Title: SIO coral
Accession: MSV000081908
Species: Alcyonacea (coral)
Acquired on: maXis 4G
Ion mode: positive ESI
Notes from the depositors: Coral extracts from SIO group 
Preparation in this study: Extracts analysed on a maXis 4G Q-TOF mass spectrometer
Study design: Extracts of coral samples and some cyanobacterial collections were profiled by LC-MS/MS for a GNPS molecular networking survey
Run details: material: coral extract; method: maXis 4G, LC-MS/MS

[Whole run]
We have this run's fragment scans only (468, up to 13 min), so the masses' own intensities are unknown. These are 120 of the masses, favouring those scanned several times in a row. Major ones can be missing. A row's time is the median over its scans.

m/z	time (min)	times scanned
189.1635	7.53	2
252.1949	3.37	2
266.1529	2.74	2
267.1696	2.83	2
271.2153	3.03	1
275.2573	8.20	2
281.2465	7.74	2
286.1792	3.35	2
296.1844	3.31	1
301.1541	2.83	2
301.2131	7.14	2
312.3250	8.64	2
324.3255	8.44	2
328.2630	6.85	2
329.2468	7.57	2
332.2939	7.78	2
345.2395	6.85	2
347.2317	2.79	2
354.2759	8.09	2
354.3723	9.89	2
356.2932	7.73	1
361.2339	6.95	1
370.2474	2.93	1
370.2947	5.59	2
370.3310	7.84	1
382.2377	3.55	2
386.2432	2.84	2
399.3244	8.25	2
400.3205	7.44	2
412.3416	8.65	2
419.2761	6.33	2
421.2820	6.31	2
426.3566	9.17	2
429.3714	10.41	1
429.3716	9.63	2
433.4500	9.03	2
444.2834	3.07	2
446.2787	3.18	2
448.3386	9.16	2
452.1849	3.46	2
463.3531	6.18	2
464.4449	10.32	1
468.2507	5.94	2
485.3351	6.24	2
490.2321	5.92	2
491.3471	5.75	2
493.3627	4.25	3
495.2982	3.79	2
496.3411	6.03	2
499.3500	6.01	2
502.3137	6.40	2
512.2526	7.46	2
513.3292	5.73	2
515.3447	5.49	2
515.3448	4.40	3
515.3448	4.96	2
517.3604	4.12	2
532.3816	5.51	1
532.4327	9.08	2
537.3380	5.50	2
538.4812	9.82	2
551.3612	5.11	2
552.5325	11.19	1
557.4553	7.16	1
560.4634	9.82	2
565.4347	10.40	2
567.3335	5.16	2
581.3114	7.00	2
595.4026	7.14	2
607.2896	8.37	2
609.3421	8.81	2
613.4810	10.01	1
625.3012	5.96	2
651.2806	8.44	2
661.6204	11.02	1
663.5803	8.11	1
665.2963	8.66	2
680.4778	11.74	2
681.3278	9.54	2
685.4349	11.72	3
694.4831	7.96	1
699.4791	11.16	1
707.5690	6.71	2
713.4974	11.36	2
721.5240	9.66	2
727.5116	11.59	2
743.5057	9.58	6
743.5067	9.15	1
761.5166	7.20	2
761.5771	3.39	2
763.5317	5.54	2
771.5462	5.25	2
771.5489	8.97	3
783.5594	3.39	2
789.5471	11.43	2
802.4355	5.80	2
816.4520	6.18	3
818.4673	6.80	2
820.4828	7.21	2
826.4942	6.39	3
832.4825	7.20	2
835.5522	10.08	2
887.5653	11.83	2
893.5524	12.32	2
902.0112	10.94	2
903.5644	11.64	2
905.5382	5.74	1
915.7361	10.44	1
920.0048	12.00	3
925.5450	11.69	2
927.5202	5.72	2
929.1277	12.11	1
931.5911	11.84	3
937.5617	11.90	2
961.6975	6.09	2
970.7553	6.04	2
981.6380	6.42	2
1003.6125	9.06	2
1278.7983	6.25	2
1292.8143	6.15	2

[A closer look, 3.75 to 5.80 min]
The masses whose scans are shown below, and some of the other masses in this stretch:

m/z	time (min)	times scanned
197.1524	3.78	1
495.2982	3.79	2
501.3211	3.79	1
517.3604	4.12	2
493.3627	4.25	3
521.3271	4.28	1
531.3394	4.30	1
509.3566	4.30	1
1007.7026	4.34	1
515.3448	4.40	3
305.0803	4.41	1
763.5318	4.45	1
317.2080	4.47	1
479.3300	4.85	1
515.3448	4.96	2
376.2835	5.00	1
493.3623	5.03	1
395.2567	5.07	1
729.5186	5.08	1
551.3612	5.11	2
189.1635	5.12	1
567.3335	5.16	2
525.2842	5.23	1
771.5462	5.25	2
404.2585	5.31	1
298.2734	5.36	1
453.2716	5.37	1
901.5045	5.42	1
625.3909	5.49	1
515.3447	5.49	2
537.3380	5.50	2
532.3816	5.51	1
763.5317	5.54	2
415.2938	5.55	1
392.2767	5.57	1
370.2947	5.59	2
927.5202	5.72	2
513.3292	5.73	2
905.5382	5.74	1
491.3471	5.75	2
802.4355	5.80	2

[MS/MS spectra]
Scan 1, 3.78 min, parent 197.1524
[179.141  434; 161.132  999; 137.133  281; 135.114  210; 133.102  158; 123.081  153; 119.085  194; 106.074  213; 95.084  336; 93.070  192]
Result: Ion formula probably C12H21O2+. This spectrum alone may not be enough to confirm it.

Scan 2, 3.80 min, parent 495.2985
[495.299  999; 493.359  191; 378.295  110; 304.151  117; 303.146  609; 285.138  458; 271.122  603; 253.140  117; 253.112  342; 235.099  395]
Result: Not annotated.

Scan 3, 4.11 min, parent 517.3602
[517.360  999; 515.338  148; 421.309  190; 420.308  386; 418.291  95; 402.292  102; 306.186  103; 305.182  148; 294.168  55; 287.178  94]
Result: Fragment formulas: 418.291 C23H41NNaO4+, 305.182 C15H26N2NaO3+. Ion C28H50N2NaO5+, likely [M+Na]+ of C28H50N2O5; structure open.

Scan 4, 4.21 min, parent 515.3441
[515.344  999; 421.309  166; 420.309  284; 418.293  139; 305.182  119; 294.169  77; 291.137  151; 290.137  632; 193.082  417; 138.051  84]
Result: Ion formula probably C28H48N2NaO5+. This scan alone may not settle the call. Confidence 0.70.

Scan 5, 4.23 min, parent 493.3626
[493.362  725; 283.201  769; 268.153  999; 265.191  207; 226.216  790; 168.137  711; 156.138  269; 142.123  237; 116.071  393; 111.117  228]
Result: Fragment formulas: 283.201 C15H27N2O3+, 268.153 C14H22NO4+, 226.216 C14H28NO+. Ion formula probably C28H49N2O5+. Confidence 0.51.

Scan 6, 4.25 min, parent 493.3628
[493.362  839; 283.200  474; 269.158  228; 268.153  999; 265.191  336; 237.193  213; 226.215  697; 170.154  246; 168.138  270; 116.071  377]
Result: Assigned product ions: 283.200 C15H27N2O3+, 268.153 C14H22NO4+, 265.191 C15H25N2O2+, 226.215 C14H28NO+, 168.138 C10H18NO+, 116.071 C5H10NO2+. Ion formula probably C28H49N2O5+. Confidence 0.51.

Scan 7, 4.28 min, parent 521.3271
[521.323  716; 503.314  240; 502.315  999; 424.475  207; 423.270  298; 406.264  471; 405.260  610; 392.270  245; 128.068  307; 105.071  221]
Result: Neutral losses: H2O to 503.314.

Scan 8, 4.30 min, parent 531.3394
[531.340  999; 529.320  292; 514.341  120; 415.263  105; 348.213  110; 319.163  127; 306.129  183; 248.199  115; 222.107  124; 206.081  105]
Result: Not annotated.

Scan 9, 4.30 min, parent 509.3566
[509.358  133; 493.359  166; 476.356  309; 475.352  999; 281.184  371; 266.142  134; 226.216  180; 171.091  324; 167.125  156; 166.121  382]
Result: Small ions: 171.091 C11H11N2+.

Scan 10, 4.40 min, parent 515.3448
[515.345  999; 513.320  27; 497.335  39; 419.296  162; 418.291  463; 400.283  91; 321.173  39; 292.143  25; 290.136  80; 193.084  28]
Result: Peaks explained: 497.335 C28H46N2NaO4+, 418.291 C23H41NNaO4+. Ion formula probably C28H48N2NaO5+. Confidence 0.74.

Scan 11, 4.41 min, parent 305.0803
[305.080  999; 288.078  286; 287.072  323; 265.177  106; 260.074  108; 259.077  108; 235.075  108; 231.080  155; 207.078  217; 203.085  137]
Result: Peaks explained: 231.080 C17H11O+, 203.085 C16H11+. Ion C19H13O4+, likely [M+H]+ of C19H12O4; structure open.

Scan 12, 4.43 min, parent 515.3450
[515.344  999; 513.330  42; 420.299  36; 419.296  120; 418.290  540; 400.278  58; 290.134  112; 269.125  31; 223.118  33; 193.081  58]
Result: Fragments: 418.290 C23H41NNaO4+, 290.134 C14H21NNaO4+, 269.125 C14H18N2NaO2+, 193.081 C6H13N2O5+. Ion formula probably C28H48N2NaO5+. Confidence 0.58.

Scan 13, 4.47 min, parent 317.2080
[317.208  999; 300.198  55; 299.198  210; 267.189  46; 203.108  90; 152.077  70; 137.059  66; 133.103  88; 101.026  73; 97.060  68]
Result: Fragments: 299.198 C18H28NaO2+, 137.059 C8H9O2+. Ion formula probably C18H30NaO3+.

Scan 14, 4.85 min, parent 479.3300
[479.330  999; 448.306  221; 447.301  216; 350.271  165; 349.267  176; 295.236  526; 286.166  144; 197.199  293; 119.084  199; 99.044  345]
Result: Small ions: 119.084 C9H11+.

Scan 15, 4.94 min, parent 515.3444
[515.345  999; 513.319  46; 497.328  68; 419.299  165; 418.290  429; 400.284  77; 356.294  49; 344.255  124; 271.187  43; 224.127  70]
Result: Assigned ions: 418.290 C23H41NNaO4+, 344.255 C20H35NNaO2+. Ion formula probably C28H48N2NaO5+. Confidence 0.81.

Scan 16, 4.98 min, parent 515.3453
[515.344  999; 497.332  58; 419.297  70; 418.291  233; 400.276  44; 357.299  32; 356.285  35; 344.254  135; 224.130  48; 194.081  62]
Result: Ion formula probably C28H48N2NaO5+. This scan alone may not settle the call. Confidence 0.79.

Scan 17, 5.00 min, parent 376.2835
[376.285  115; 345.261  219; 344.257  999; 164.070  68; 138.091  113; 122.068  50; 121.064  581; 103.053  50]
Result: Assigned ions: 344.257 C22H34NO2+, 121.064 C8H9O+. Ion C23H38NO3+, likely [M+H]+ of C23H37NO3; structure open. Confidence 0.95.
Chance of each structure for C23H37NO3 [M+H]+:
- 0.11 CCCCCCCC(CC=CCCC(=O)NCCc1ccc(O)cc1)OC (in silico)
- 0.04 N-[2-(4-hydroxyphenyl)ethyl]-14-methoxytetradec-9-enamide, COCCCCC=CCCCCCCCC(=O)NCCc1ccc(O)cc1
- 0.85 something else

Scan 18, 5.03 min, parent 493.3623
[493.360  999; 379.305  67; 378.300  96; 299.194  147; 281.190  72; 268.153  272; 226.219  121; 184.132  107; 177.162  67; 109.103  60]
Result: Assigned ions: 299.194 C15H27N2O4+, 268.153 C14H22NO4+, 184.132 C10H18NO2+. Ion formula probably C28H49N2O5+.

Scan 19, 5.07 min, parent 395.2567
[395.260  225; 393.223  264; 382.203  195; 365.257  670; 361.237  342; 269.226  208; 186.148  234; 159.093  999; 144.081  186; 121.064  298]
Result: Small ions: 144.081 C10H10N+.

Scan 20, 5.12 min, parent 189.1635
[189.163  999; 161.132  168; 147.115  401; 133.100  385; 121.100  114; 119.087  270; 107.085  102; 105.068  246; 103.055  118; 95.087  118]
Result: Ion formula C14H21+; adduct and structure open. Another ion of the same compound would help confirm this.

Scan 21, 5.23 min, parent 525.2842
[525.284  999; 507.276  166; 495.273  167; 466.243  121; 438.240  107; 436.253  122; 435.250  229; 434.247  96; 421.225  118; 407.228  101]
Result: Assigned ions: 507.276 C32H35N4O2+, 495.273 C31H35N4O2+, 434.247 C31H32NO+, 421.225 C29H29N2O+. Ion formula probably C32H37N4O3+. Confidence 0.58.

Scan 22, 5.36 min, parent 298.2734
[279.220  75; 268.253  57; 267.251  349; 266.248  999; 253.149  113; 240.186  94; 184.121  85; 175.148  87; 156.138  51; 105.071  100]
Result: Fragments: 266.248 C17H32NO+, 156.138 C9H18NO+. Ion C18H36NO2+, likely [M+H]+ of C18H35NO2; structure open. Confidence 0.74.

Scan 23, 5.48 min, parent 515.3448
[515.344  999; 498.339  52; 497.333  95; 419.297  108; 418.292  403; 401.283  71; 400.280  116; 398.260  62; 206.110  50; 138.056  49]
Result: Peaks explained: 497.333 C28H46N2NaO4+, 400.280 C23H39NNaO3+. Ion formula probably C28H48N2NaO5+. Confidence 0.81.

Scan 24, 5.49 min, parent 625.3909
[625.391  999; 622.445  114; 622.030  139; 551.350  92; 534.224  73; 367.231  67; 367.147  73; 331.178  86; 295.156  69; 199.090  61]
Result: Ion formula C32H58NaO10+; adduct and structure open. Another ion of the same compound would help confirm this.

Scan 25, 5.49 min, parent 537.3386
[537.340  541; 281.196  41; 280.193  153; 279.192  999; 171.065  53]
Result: Tentatively CC(C)(C)CC(C)(C)c1ccc(OCCOCCOCCOCCOCCOCCOCCO)cc1 (C28H50O8, [M+Na]+). This scan alone may not settle the call. Confidence 0.64.
Chance of each structure for C28H50O8 [M+Na]+:
- 0.64 CC(C)(C)CC(C)(C)c1ccc(OCCOCCOCCOCCOCCOCCOCCO)cc1
- 0.36 something else

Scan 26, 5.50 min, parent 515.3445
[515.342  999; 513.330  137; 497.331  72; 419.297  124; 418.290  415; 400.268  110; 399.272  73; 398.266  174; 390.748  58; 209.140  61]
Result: Ion formula probably C28H48N2NaO5+. This scan alone may not settle the call. Confidence 0.79.

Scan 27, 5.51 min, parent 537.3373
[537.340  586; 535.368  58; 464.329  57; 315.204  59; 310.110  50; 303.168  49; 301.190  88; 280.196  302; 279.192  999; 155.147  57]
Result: Tentatively CC(C)(C)CC(C)(C)c1ccc(OCCOCCOCCOCCOCCOCCOCCO)cc1 (C28H50O8, [M+Na]+). This scan alone may not settle the call. Confidence 0.62.
Chance of each structure for C28H50O8 [M+Na]+:
- 0.62 CC(C)(C)CC(C)(C)c1ccc(OCCOCCOCCOCCOCCOCCOCCO)cc1
- 0.38 something else

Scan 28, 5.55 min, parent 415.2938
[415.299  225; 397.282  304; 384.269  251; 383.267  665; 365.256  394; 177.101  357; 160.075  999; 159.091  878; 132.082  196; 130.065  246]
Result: Assigned ions: 160.075 C10H10NO+, 159.091 C10H11N2+. Ion C25H39N2O3+, likely [M+H]+ of C25H38N2O3; structure open. Confidence 0.80.

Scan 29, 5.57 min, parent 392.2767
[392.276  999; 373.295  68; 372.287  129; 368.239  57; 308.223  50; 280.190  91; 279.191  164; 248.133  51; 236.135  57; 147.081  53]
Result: Assigned ions: 308.223 C18H30NO3+, 280.190 C16H26NO3+, 279.191 C15H28NaO3+. Ion formula probably C21H39NNaO4+.

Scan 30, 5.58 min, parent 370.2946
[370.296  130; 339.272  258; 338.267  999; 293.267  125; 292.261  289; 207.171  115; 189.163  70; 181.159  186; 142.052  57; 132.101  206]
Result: Assigned ions: 338.267 C20H36NO3+, 292.261 C19H34NO+, 189.163 C14H21+, 132.101 C6H14NO2+. Ion formula probably C21H40NO4+. Confidence 0.61.

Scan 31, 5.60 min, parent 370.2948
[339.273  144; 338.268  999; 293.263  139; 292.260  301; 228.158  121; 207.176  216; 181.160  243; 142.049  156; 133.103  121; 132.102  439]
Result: Fragment formulas: 338.268 C20H36NO3+, 132.102 C6H14NO2+. Ion formula probably C21H40NO4+. Confidence 0.61.

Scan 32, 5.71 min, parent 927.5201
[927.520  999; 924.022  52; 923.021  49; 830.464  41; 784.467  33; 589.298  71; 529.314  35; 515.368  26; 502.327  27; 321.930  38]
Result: Ion formula probably C49H72N6NaO10+. Confidence 0.57.
Chance of each structure for C49H72N6O10 [M+Na]+:
- 0.46 Pitiprolamide, CCCC1OC(=O)C2CCCN2C(=O)C(C(C)Cc2ccccc2)NC(=O)C2CCCN2C(=O)C2CCCN2C(=O)C(C(C)C)OC(=O)C2CCCN2C(=O)C(C(C)C)NC(=O)C1(C)C
- 0.54 something else

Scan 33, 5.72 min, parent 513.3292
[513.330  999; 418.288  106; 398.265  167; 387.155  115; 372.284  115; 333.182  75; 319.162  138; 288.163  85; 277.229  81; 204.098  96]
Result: Ion formula C28H46N2NaO5+; adduct and structure open. Another ion of the same compound would help confirm this.

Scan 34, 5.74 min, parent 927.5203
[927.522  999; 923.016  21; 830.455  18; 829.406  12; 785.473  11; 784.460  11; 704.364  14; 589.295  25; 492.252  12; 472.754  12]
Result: Ion formula probably C49H72N6NaO10+. Confidence 0.58.
Chance of each structure for C49H72N6O10 [M+Na]+:
- 0.20 Pitiprolamide, CCCC1OC(=O)C2CCCN2C(=O)C(C(C)Cc2ccccc2)NC(=O)C2CCCN2C(=O)C2CCCN2C(=O)C(C(C)C)OC(=O)C2CCCN2C(=O)C(C(C)C)NC(=O)C1(C)C
- 0.11 CCCC1OC(=O)C2CCCN2C(=O)C(C(C)Cc2ccccc2)N=C(O)C2CCN(C2)C(=O)C2CCCN2C(=O)C(C(C)C)OC(=O)C2CCCN2C(=O)C(C(C)C)N=C(O)C1(C)C
- 0.03 CCCC1OC(=O)C2CCC(N2)C(=O)C(C(C)Cc2ccccc2)NC(=O)C2CCCN2C(=O)C2CCCN2C(=O)C(C(C)C)OC(=O)C2CCCN2C(=O)C(C(C)C)NC(=O)C1(C)C
- 0.66 something else

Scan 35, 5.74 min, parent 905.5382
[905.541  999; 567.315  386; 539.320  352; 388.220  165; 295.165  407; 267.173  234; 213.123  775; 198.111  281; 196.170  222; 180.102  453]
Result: Fragments: 267.173 C19H23O+, 213.123 C10H17N2O3+, 198.111 C10H16NO3+, 180.102 C10H14NO2+. Ion C49H73N6O10+, likely [M+H]+ of C49H72N6O10; structure open. Confidence 0.81. Class: Peptidomimetics.
Chance of each structure for C49H72N6O10 [M+H]+:
- 0.38 Pitiprolamide, CCCC1OC(=O)C2CCCN2C(=O)C(C(C)Cc2ccccc2)NC(=O)C2CCCN2C(=O)C2CCCN2C(=O)C(C(C)C)OC(=O)C2CCCN2C(=O)C(C(C)C)NC(=O)C1(C)C
- 0.12 CCCC1OC(=O)C2CCC(N2)C(=O)C(C(C)Cc2ccccc2)NC(=O)C2CCCN2C(=O)C2CCCN2C(=O)C(C(C)C)OC(=O)C2CCCN2C(=O)C(C(C)C)NC(=O)C1(C)C
- 0.12 CCCC1OC(=O)C2CCCN2C(=O)C(C(C)Cc2ccccc2)N=C(O)C2CCN(C2)C(=O)C2CCCN2C(=O)C(C(C)C)OC(=O)C2CCCN2C(=O)C(C(C)C)N=C(O)C1(C)C
- 0.38 something else

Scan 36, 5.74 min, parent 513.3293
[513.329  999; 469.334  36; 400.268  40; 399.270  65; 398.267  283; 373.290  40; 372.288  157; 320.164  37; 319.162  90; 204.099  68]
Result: Ion formula C28H46N2NaO5+; adduct and structure open. Another ion of the same compound would help confirm this. Confidence 0.91.

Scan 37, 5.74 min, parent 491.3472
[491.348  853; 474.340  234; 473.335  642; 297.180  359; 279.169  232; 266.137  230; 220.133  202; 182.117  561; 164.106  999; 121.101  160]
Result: Assigned ions: 473.335 C28H45N2O4+, 297.180 C15H25N2O4+, 182.117 C10H16NO2+, 164.106 C10H14NO+. Ion formula C28H47N2O5+; adduct and structure open. Confidence 0.93.

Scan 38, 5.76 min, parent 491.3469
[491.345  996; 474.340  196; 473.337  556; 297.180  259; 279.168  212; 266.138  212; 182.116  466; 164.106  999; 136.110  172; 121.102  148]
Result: Neutral losses: H2O to 473.337. Small ions: 121.102 C9H13+.

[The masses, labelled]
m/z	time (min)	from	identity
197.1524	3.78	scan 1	tentatively C12H21O2+
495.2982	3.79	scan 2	no label
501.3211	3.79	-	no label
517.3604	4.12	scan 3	probably C28H50N2O5 [M+Na]+
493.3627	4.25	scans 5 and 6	tentatively C28H49N2O5+
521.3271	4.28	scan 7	no label
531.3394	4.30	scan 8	no label
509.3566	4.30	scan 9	no label
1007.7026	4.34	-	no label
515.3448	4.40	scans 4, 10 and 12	tentatively C28H48N2NaO5+
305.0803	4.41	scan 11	probably C19H12O4 [M+H]+
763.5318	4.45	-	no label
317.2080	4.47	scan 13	tentatively C18H30NaO3+
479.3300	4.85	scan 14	no label
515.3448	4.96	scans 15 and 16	tentatively C28H48N2NaO5+
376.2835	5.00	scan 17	probably C23H37NO3 [M+H]+
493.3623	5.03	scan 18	tentatively C28H49N2O5+
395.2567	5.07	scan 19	no label
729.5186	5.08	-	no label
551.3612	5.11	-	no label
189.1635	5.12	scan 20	probably C14H21+
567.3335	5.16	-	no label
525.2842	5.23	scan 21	tentatively C32H37N4O3+
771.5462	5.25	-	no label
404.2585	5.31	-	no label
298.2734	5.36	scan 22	probably C18H35NO2 [M+H]+
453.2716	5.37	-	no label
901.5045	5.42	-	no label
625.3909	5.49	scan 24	probably C32H58NaO10+
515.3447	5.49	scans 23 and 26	tentatively C28H48N2NaO5+
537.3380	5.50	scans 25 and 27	tentatively CC(C)(C)CC(C)(C)c1ccc(OCCOCCOCCOCCOCCOCCOCCO)cc1, C28H50O8 [M+Na]+, usually a lab contaminant
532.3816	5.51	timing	probably [M+NH4]+ of the molecule that gives 537.3380 (C28H50O8), usually a lab contaminant
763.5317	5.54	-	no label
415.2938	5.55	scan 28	probably C25H38N2O3 [M+H]+
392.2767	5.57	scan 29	tentatively C21H39NNaO4+
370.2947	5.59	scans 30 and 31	tentatively C21H40NO4+
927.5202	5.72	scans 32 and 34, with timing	probably [M+Na]+ of the molecule that gives 905.5382 (C49H72N6O10)
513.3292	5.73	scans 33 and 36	probably C28H46N2NaO5+
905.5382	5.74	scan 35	probably C49H72N6O10 [M+H]+
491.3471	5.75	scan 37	C28H47N2O5+
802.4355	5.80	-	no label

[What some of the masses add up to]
- At 5.50 min, 2 masses probably come from one molecule, tentatively CC(C)(C)CC(C)(C)c1ccc(OCCOCCOCCOCCOCCOCCOCCO)cc1 (C28H50O8), usually a lab contaminant: 537.3380 [M+Na]+ and 532.3816 [M+NH4]+.
- At 5.74 min, 2 masses probably come from one molecule, C49H72N6O10: 905.5382 [M+H]+ and 927.5202 [M+Na]+.